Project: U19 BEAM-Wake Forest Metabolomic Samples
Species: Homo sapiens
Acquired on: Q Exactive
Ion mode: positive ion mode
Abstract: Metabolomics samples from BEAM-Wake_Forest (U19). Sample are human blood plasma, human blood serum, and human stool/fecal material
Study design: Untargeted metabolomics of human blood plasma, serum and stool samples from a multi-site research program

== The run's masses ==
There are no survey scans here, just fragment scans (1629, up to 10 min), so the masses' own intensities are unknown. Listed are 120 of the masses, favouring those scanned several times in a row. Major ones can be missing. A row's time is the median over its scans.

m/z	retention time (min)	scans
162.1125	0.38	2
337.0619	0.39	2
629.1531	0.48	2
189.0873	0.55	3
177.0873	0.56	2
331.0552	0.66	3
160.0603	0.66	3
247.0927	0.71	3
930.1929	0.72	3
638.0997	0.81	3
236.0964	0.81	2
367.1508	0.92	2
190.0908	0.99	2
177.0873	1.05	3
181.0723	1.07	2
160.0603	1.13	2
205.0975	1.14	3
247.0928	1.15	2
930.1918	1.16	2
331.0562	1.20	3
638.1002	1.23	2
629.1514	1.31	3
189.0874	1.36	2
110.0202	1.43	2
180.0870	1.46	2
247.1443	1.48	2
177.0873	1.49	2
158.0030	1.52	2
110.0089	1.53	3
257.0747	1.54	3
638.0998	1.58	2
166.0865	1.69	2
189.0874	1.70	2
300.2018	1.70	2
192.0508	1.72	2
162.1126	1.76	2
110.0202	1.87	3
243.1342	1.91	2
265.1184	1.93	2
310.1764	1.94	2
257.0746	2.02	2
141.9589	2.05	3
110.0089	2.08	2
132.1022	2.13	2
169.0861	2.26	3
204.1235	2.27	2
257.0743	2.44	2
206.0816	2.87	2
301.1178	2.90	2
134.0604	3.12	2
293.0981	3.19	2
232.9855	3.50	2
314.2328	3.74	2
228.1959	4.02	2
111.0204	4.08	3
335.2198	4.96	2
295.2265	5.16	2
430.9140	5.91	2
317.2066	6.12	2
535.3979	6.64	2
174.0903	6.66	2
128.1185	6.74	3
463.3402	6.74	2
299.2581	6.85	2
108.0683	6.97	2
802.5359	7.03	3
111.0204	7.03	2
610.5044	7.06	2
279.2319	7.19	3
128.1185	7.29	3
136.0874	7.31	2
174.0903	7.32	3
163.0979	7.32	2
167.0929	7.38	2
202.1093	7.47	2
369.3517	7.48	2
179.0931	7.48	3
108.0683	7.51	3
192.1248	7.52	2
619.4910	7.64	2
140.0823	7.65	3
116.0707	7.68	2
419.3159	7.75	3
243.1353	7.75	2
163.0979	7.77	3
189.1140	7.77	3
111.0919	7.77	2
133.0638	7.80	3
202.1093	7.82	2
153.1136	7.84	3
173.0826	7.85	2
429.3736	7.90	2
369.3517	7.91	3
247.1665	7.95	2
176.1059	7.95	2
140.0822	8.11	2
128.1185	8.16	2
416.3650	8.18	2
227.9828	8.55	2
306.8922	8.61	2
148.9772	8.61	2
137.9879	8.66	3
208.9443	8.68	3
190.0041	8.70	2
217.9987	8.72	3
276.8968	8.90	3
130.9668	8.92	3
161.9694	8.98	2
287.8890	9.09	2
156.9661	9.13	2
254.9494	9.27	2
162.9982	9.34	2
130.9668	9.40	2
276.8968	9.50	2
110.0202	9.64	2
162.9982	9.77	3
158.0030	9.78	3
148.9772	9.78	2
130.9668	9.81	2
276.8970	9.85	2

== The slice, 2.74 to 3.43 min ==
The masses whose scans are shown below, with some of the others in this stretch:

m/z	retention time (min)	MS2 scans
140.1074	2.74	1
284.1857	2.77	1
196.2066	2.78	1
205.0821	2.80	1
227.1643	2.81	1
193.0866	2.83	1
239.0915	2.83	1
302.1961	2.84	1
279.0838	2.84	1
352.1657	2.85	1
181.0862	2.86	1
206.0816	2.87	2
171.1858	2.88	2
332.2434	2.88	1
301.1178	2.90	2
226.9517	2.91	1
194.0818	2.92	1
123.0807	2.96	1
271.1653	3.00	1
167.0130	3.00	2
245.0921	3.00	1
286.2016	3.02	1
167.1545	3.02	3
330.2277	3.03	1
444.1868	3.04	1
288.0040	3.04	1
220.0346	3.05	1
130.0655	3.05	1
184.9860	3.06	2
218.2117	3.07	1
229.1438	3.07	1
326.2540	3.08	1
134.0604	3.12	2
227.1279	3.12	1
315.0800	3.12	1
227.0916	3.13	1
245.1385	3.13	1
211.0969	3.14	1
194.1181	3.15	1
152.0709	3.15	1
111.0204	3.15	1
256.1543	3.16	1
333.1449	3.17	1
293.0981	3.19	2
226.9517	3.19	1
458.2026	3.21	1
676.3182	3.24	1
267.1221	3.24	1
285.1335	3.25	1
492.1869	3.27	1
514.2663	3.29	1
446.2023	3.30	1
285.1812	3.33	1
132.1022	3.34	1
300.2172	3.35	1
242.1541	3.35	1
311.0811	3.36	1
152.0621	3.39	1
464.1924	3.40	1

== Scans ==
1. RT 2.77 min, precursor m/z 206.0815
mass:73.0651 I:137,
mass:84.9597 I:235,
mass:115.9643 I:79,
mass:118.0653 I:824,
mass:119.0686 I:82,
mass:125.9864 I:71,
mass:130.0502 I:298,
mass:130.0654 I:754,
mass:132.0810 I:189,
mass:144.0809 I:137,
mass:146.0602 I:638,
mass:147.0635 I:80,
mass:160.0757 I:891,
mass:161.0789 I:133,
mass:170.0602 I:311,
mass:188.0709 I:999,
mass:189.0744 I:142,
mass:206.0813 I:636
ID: [M+H]+, C11H11NO3, O=C(O)C(O)Cc1c[nH]c2ccccc12, Indolelactic acid [level 2].
Fragment ions: 118.0653 = C8H8N+ (*c1c[nH]c2ccccc12) | 130.0654 = C9H8N+ indolylmethyl (quinolinium) | 132.0810 = C9H10N+ (*Cc1c[nH]c2ccccc12) | 144.0809 = C10H10N+ (CH2O3 lost) | 146.0602 = C9H8NO+ (C2H4O2 lost) | 160.0757 = C10H10NO+ (CH2O2 lost) | 170.0602 = C11H8NO+ (2 H2O lost) | 188.0709 = C11H10NO2+ (H2O lost) | 206.0813 = C11H12NO3+ precursor

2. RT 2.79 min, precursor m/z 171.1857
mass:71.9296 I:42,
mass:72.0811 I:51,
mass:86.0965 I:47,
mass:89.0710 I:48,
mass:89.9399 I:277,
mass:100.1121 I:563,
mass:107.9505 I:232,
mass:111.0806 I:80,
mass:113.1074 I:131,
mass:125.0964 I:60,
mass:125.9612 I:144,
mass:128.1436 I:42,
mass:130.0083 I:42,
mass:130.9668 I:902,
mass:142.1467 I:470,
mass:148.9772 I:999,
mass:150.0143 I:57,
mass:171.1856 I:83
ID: Composition C10H23N2+; not identified further. This scan alone may not settle the call. Some main peaks are unassigned, so the spectrum may be mixed.

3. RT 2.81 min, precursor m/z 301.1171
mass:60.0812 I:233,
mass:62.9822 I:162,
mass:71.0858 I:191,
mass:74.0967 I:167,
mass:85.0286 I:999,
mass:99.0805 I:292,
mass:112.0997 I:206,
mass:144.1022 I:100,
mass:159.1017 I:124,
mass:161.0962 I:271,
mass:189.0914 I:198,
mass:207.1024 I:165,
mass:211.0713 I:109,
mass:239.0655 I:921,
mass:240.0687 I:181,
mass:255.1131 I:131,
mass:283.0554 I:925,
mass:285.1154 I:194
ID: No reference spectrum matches. Formula: undetermined. Small ions: 159.1017 C8H15O3+, 144.1022 C7H14NO2+, 99.0805 C6H11O+, 85.0286 C4H5O2+, 74.0967 C4H12N+, 71.0858 C5H11+, 60.0812 C3H10N+. Often a marker: 85.0286 (the acylcarnitine marker); isomers are possible.

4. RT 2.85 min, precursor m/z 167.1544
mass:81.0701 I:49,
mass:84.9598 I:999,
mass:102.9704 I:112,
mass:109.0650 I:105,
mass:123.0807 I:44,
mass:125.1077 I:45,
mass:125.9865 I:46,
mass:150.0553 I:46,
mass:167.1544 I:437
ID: Ion formula probably C10H19N2+. The call may need more than this one scan. Some main peaks are unassigned, so the spectrum may be mixed.

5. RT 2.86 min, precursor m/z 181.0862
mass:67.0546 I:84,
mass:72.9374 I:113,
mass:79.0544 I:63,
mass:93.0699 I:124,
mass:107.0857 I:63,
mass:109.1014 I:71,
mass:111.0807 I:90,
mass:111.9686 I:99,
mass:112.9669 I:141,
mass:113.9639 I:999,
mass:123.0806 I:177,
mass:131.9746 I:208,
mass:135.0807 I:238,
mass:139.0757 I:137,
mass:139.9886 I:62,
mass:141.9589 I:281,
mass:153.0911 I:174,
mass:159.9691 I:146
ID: Ion formula probably C10H13O3+. Some main peaks are unassigned, so the spectrum may be mixed.

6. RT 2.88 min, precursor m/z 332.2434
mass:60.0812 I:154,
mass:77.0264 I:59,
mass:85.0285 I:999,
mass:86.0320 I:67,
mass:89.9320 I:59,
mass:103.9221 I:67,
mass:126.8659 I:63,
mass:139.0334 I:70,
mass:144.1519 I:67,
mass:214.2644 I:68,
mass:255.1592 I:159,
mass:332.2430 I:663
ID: Lipid: CAR 10:0;O (C17H33NO5, [M+H]+).
Fragment ions: 60.0812 = C3H10N+ | 85.0285 = C4H5O2+ | 255.1592 = C14H23O4+ | 332.2430 = C17H34NO5+ precursor

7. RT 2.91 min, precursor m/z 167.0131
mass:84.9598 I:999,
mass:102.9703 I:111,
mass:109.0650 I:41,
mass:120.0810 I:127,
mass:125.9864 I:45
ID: Reads as calcium adduct ion (CaC5H7N2O2+).

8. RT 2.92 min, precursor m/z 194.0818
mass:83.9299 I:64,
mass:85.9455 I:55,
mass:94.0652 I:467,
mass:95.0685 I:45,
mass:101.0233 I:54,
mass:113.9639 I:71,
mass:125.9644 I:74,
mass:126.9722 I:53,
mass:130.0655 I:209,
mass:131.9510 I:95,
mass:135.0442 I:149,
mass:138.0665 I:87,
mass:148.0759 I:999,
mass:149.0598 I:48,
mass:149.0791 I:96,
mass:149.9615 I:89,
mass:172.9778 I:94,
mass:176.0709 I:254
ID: Ion formula probably C10H12NO3+. This scan alone may not settle the call.
Fragment ions: 94.0652 = C6H8N+ (C4H4O3 lost) | 101.0233 = C4H5O3+ (C6H7N lost) | 130.0655 = C9H8N+ (CH2O2 + H2O lost) | 135.0442 = C8H7O2+ (C2H5NO lost) | 148.0759 = C9H10NO+ (CH2O2 lost) | 149.0598 = C9H9O2+ (CH3NO lost) | 176.0709 = C10H10NO2+ (H2O lost)

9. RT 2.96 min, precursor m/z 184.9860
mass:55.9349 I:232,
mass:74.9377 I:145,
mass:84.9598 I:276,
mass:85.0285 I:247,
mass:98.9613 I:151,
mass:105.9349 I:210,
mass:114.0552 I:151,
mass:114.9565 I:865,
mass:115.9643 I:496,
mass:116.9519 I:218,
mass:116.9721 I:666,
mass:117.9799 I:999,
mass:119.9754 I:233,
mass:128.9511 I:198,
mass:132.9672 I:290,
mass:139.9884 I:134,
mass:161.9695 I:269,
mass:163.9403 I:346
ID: Reads as inorganic or metal-containing ion.

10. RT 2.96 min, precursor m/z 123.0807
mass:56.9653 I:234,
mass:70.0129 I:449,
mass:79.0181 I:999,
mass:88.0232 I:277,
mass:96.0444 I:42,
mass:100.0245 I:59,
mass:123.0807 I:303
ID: Likely formula C8H10O ([M+H]+, ion C8H11O+).
Fragment ions: 79.0181 = C5H3O+ (C3H8 lost) | 123.0807 = C8H11O+ precursor

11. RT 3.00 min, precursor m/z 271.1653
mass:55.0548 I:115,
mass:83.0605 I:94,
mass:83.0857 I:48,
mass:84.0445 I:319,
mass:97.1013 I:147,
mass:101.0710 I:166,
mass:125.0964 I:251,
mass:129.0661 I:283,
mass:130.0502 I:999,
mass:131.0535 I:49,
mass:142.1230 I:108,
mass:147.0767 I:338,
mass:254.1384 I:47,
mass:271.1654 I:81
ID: Likely formula C13H22N2O4 ([M+H]+, ion C13H23N2O4+).
Fragment ions: 55.0548 = C4H7+ | 83.0605 = C4H7N2+ (C9H16O4 lost) | 83.0857 = C6H11+ (C7H12N2O4 lost) | 84.0445 = C4H6NO+ (C9H17NO3 lost) | 97.1013 = C7H13+ (C6H10N2O4 lost) | 101.0710 = C4H9N2O+ (C9H14O3 lost) | 125.0964 = C8H13O+ (C5H10N2O3 lost) | 129.0661 = C5H9N2O2+ (C8H14O2 lost) | 130.0502 = C5H8NO3+ (C8H15NO lost) | 142.1230 = C8H16NO+ (C5H7NO3 lost) | 147.0767 = C5H11N2O3+ (C8H12O lost) | 254.1384 = C13H20NO4+ (NH3 lost) | 271.1654 = C13H23N2O4+ precursor

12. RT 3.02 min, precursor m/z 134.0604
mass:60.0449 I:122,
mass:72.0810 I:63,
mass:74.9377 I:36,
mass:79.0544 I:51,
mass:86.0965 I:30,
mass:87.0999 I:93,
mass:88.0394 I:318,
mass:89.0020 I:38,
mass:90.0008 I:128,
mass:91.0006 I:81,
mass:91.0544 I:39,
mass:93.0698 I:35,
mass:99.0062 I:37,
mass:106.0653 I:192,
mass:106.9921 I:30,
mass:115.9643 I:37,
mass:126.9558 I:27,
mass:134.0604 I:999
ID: Likely formula C8H7NO ([M+H]+, ion C8H8NO+).

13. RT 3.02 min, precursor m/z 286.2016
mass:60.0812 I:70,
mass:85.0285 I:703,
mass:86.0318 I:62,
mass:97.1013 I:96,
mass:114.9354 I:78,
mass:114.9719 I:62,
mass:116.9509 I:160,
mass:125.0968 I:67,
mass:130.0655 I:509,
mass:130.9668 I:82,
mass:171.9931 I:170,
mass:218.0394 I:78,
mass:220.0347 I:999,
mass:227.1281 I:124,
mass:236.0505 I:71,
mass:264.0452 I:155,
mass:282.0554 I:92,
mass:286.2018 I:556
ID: Lipid: CAR 8:1 (C15H27NO4, [M+H]+).
Fragment ions: 60.0812 = C3H10N+ | 85.0285 = C4H5O2+ | 97.1013 = C7H13+ (C8H15NO4 lost) | 125.0968 = C8H13O+ (C7H15NO3 lost) | 130.0655 = C9H8N+ | 227.1281 = C12H19O4+ (C3H9N lost) | 286.2018 = C15H28NO4+ precursor

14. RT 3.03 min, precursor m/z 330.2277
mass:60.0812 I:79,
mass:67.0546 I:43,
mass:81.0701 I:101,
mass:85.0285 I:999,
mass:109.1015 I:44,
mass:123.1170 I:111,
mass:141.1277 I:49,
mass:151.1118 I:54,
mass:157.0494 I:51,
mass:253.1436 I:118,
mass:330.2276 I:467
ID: [M+H]+ of CAR 10:1;O, C17H31NO5 (rule-based lipid annotation).
Fragment ions: 60.0812 = C3H10N+ | 67.0546 = C5H7+ | 81.0701 = C6H9+ | 85.0285 = C4H5O2+ | 109.1015 = C8H13+ | 123.1170 = C9H15+ | 141.1277 = C9H17O+ (C8H15NO4 lost) | 151.1118 = C10H15O+ (C7H17NO4 lost) | 157.0494 = C7H9O4+ (C10H23NO lost) | 253.1436 = C14H21O4+ | 330.2276 = C17H32NO5+ precursor

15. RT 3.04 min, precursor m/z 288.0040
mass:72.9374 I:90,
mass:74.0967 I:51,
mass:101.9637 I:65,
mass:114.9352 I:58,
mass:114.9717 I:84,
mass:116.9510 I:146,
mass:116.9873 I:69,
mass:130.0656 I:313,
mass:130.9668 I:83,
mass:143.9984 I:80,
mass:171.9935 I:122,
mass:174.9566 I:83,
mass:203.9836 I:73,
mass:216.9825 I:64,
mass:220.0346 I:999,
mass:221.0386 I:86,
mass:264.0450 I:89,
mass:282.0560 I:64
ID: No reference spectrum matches. Formula: undetermined. Small ions: 74.0967 C4H12N+.

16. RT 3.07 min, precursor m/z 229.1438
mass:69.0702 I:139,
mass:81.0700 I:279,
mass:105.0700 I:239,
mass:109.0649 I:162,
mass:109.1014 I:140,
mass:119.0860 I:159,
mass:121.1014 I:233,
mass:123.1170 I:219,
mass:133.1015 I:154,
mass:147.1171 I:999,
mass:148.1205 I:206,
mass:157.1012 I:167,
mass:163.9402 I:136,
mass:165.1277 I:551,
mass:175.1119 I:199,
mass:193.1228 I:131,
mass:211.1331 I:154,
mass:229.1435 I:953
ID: Level 3: C12H20O4 | [M+H]+ | FA 12:2;O2 or isomer. The places of the oxygens and of any double bond are not determined.
Fragment ions: 69.0702 = C5H9+ (C7H12O4 lost) | 81.0700 = C6H9+ (C6H12O4 lost) | 105.0700 = C8H9+ | 109.0649 = C7H9O+ (C5H12O3 lost) | 109.1014 = C8H13+ (C4H8O4 lost) | 119.0860 = C9H11+ | 121.1014 = C9H13+ (C3H8O4 lost) | 123.1170 = C9H15+ (C3H6O4 lost) | 133.1015 = C10H13+ | 147.1171 = C11H15+ | 157.1012 = C12H13+ | 165.1277 = C11H17O+ (CH2O2 + H2O lost) | 175.1119 = C12H15O+ (3 H2O lost) | 193.1228 = C12H17O2+ (2 H2O lost) | 229.1435 = C12H21O4+ precursor

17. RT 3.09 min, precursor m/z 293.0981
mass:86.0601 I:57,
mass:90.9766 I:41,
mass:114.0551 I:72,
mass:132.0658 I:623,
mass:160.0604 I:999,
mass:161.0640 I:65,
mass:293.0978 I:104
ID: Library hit: EDTA; C10H16N2O8; [M+H]+; C(C(=O)O)N(CCN(CC(=O)O)CC(=O)O)CC(=O)O.
Fragment ions: 86.0601 = C4H8NO+ | 114.0551 = C5H8NO2+ (C5H9NO6 lost) | 132.0658 = C5H10NO3+ (C5H7NO5 lost) | 160.0604 = C6H10NO4+ (*CCN(CC(=O)O)CC(=O)O) | 293.0978 = C10H17N2O8+ precursor

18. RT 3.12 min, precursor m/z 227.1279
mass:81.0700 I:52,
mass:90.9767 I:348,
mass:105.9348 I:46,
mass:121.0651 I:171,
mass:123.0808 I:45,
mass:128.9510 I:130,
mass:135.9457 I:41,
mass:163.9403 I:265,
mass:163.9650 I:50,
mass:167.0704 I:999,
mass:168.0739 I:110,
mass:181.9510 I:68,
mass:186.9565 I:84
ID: Likely formula C12H18O4 ([M+H]+, ion C12H19O4+).
Fragment ions: 81.0700 = C6H9+ (C6H10O4 lost) | 121.0651 = C8H9O+ (C4H10O3 lost) | 123.0808 = C8H11O+ (C4H8O3 lost) | 167.0704 = C9H11O3+ (C3H8O lost)

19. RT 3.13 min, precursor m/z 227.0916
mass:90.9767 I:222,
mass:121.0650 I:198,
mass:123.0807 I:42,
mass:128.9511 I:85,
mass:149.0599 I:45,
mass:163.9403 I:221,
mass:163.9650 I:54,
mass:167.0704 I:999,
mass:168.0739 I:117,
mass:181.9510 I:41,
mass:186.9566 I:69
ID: Ion formula probably C11H15O5+.
Fragment ions: 121.0650 = C8H9O+ (C3H6O4 lost) | 123.0807 = C8H11O+ (C3H4O4 lost) | 149.0599 = C9H9O2+ (C2H6O3 lost) | 167.0704 = C9H11O3+ (C2H4O2 lost)

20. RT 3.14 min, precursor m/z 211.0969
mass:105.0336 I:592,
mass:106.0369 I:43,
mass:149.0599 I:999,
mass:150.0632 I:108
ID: Likely formula C11H14O4 ([M+H]+, ion C11H15O4+). Likely class: Benzene and substituted derivatives.
Structure candidates for C11H14O4 [M+H]+, most likely first: 2-(2-Hydroxyethoxy)ethyl benzoate, O=C(OCCOCCO)c1ccccc1 60% | not listed 40%
Fragment ions: 105.0336 = C7H5O+ (C4H10O3 lost) | 149.0599 = C9H9O2+ (C2H6O2 lost)

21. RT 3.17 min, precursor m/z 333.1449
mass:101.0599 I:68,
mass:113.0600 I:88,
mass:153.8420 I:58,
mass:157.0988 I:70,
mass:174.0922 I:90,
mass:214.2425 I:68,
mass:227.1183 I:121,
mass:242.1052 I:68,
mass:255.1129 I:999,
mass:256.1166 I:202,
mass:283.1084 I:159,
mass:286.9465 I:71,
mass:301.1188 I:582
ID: Likely formula C17H20N2O5 ([M+H]+, ion C17H21N2O5+).
Fragment ions: 101.0599 = C5H9O2+ | 113.0600 = C6H9O2+ | 174.0922 = C11H12NO+ (C6H9NO4 lost) | 227.1183 = C14H15N2O+ (C3H6O4 lost) | 255.1129 = C15H15N2O2+ (C2H6O3 lost) | 283.1084 = C16H15N2O3+ | 301.1188 = C16H17N2O4+ (CH4O lost)

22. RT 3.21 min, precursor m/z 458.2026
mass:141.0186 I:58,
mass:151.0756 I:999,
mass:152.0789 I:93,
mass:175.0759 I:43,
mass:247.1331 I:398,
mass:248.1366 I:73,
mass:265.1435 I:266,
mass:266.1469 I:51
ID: Likely formula C21H28O10 ([M+NH4]+, ion C21H32NO10+).
Structure candidates for C21H28O10 [M+NH4]+, most likely first: gamma-CEHC glucuronide, Cc1c(OC2OC(C(=O)O)C(O)C(O)C2O)cc2c(c1C)OC(C)(CCC(=O)O)CC2 45% | not listed 55%
Fragment ions: 141.0186 = C6H5O4+ | 151.0756 = C9H11O2+ | 175.0759 = C11H11O2+ | 247.1331 = C15H19O3+ | 265.1435 = C15H21O4+ (C6H11NO6 lost)

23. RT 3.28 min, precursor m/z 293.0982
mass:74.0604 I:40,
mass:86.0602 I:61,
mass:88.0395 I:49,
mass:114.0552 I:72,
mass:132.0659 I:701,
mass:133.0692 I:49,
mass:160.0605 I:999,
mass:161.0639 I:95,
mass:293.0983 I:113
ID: [M+H]+ of EDTA (C10H16N2O8); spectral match. O=C(O)CN(CCN(CC(=O)O)CC(=O)O)CC(=O)O.
Fragment ions: 74.0604 = C3H8NO+ | 86.0602 = C4H8NO+ | 88.0395 = C3H6NO2+ | 114.0552 = C5H8NO2+ (C5H9NO6 lost) | 132.0659 = C5H10NO3+ (C5H7NO5 lost) | 160.0605 = C6H10NO4+ (*CCN(CC(=O)O)CC(=O)O) | 293.0983 = C10H17N2O8+ precursor

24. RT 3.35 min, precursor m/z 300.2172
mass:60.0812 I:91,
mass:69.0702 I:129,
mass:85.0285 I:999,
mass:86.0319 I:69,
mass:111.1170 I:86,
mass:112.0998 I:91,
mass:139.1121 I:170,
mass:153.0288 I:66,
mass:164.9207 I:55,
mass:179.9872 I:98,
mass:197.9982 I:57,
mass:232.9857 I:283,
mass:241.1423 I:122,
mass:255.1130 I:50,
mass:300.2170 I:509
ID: Level 3: CAR 9:1 | C16H29NO4 | [M+H]+.
Fragment ions: 60.0812 = C3H10N+ | 69.0702 = C5H9+ | 85.0285 = C4H5O2+ | 111.1170 = C8H15+ (C8H15NO4 lost) | 139.1121 = C9H15O+ (C7H15NO3 lost) | 300.2170 = C16H30NO4+ precursor

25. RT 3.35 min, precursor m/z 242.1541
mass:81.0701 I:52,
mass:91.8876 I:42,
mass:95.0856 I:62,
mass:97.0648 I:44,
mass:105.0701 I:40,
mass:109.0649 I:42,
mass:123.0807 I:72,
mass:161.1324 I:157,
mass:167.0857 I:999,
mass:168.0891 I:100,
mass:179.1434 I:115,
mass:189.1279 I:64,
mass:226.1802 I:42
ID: Composition C16H20NO+; not identified further. Likely class: Benzene and substituted derivatives.
Fragment ions: 81.0701 = C6H9+ (C10H11NO lost) | 95.0856 = C7H11+ (C9H9NO lost) | 97.0648 = C6H9O+ (C10H11N lost) | 105.0701 = C8H9+ (C8H11NO lost) | 109.0649 = C7H9O+ (C9H11N lost) | 123.0807 = C8H11O+ (C8H9N lost) | 161.1324 = C12H17+ (C4H3NO lost) | 167.0857 = C13H11+ (C3H9NO lost) | 189.1279 = C13H17O+ (C3H3N lost)

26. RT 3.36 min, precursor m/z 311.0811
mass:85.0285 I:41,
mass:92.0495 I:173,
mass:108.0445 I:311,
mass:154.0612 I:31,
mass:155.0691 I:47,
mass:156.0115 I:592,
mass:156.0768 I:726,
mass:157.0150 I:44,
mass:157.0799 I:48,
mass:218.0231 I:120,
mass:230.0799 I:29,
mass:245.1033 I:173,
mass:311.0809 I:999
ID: [M+H]+, C12H14N4O4S, COc1cc(NS(=O)(=O)c2ccc(N)cc2)nc(OC)n1, Sulfadimethoxine [level 2] The spectrum does not separate it from Sulfadoxine (COc1ncnc(NS(=O)(=O)c2ccc(N)cc2)c1OC).
Fragment ions: 92.0495 = C6H6N+ | 108.0445 = C6H6NO+ | 154.0612 = C6H8N3O2+ (C6H7NO2S lost) | 156.0115 = C6H6NO2S+ (C6H9N3O2 lost) | 156.0768 = C6H10N3O2+ (C6H5NO2S lost) | 218.0231 = C6H8N3O4S+ (C6H7N lost) | 245.1033 = C12H13N4O2+ (H2O2S lost) | 311.0809 = C12H15N4O4S+ precursor

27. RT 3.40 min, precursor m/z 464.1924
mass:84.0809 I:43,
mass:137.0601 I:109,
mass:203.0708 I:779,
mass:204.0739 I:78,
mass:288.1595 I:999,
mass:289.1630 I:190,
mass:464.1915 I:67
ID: Likely formula C23H29NO9 ([M+H]+, ion C23H30NO9+). Likely class: Organooxygen compounds.
Structure candidates for C23H29NO9 [M+H]+, most likely first: COc1cc(C=CC=CC(=O)N2CCCCC2)ccc1OC1OC(C(=O)O)C(O)C(O)C1O (in silico) 21% | COc1ccc(C=CC=CC(=O)N2CCCCC2)cc1OC1OC(C(=O)O)C(O)C(O)C1O (in silico) 3% | not listed 76%
Fragment ions: 84.0809 = C5H10N+ | 137.0601 = C8H9O2+ | 203.0708 = C12H11O3+ | 288.1595 = C17H22NO3+ (C6H8O6 lost) | 464.1915 = C23H30NO9+ precursor

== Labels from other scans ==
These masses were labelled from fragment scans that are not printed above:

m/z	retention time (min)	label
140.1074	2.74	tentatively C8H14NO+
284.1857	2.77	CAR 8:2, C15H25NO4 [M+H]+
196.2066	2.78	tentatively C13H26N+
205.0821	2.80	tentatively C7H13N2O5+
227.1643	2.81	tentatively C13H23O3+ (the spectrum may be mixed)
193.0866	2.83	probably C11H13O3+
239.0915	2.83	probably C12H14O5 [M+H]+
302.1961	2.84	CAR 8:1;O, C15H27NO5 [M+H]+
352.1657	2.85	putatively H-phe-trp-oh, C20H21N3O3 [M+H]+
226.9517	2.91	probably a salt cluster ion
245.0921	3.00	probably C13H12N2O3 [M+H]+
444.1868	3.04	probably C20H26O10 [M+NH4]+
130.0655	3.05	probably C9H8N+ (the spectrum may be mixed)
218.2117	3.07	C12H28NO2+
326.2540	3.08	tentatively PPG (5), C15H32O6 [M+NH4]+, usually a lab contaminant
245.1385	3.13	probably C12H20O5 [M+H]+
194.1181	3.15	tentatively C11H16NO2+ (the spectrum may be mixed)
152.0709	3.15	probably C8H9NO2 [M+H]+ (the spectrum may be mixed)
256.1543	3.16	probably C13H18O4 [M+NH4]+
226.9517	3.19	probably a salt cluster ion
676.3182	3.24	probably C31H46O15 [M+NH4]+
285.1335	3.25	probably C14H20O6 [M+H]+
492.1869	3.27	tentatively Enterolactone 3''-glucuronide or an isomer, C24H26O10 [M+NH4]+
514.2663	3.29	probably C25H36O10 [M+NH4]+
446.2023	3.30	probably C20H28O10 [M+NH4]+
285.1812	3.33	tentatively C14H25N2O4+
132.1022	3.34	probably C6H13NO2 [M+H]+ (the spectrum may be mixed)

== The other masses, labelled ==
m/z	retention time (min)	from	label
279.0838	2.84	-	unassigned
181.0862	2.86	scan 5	tentatively C10H13O3+ (the spectrum may be mixed)
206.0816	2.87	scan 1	putatively Indolelactic acid, C11H11NO3 [M+H]+
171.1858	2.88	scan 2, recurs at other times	probably C10H23N2+ (the spectrum may be mixed) (perhaps background, or a peak's tail)
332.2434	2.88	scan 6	CAR 10:0;O, C17H33NO5 [M+H]+
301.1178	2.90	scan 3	unassigned
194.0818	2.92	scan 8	tentatively C10H12NO3+
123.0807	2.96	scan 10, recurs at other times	probably C8H10O [M+H]+ (perhaps background, or a peak's tail)
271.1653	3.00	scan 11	probably C13H22N2O4 [M+H]+
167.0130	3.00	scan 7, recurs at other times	probably a calcium adduct ion (perhaps background, or a peak's tail)
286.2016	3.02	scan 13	CAR 8:1, C15H27NO4 [M+H]+
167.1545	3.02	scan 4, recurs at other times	tentatively C10H19N2+ (the spectrum may be mixed) (perhaps background, or a peak's tail)
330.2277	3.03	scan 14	CAR 10:1;O, C17H31NO5 [M+H]+
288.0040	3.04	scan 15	unassigned
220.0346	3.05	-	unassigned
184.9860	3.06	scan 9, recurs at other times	probably an inorganic or metal-containing ion (perhaps background, or a peak's tail)
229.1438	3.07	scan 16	tentatively FA 12:2;O2 or an isomer, C12H20O4 [M+H]+
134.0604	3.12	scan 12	probably C8H7NO [M+H]+
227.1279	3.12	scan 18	probably C12H18O4 [M+H]+
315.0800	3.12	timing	probably [M+Na]+ of the molecule that gives 293.0981 (putatively EDTA), usually a lab contaminant
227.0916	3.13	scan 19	tentatively C11H15O5+
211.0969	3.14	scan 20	probably C11H14O4 [M+H]+
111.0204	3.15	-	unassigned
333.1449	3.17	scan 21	probably C17H20N2O5 [M+H]+
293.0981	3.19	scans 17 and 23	putatively EDTA, C10H16N2O8 [M+H]+, usually a lab contaminant
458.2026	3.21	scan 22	probably C21H28O10 [M+NH4]+
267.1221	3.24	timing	probably [M+H-H2O]+ of the molecule that gives 285.1335 (C14H20O6)
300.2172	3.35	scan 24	CAR 9:1, C16H29NO4 [M+H]+
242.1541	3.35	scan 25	C16H20NO+
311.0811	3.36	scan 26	putatively Sulfadimethoxine or an isomer, C12H14N4O4S [M+H]+, often an added standard
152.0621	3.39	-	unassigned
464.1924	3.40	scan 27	probably C23H29NO9 [M+H]+

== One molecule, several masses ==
- At 3.19 min, 2 masses probably come from one molecule, putatively EDTA (C10H16N2O8), usually a lab contaminant: 293.0981 [M+H]+ and 315.0800 [M+Na]+.
- At 3.25 min, 2 masses probably come from one molecule, C14H20O6: 285.1335 [M+H]+ and 267.1221 [M+H-H2O]+.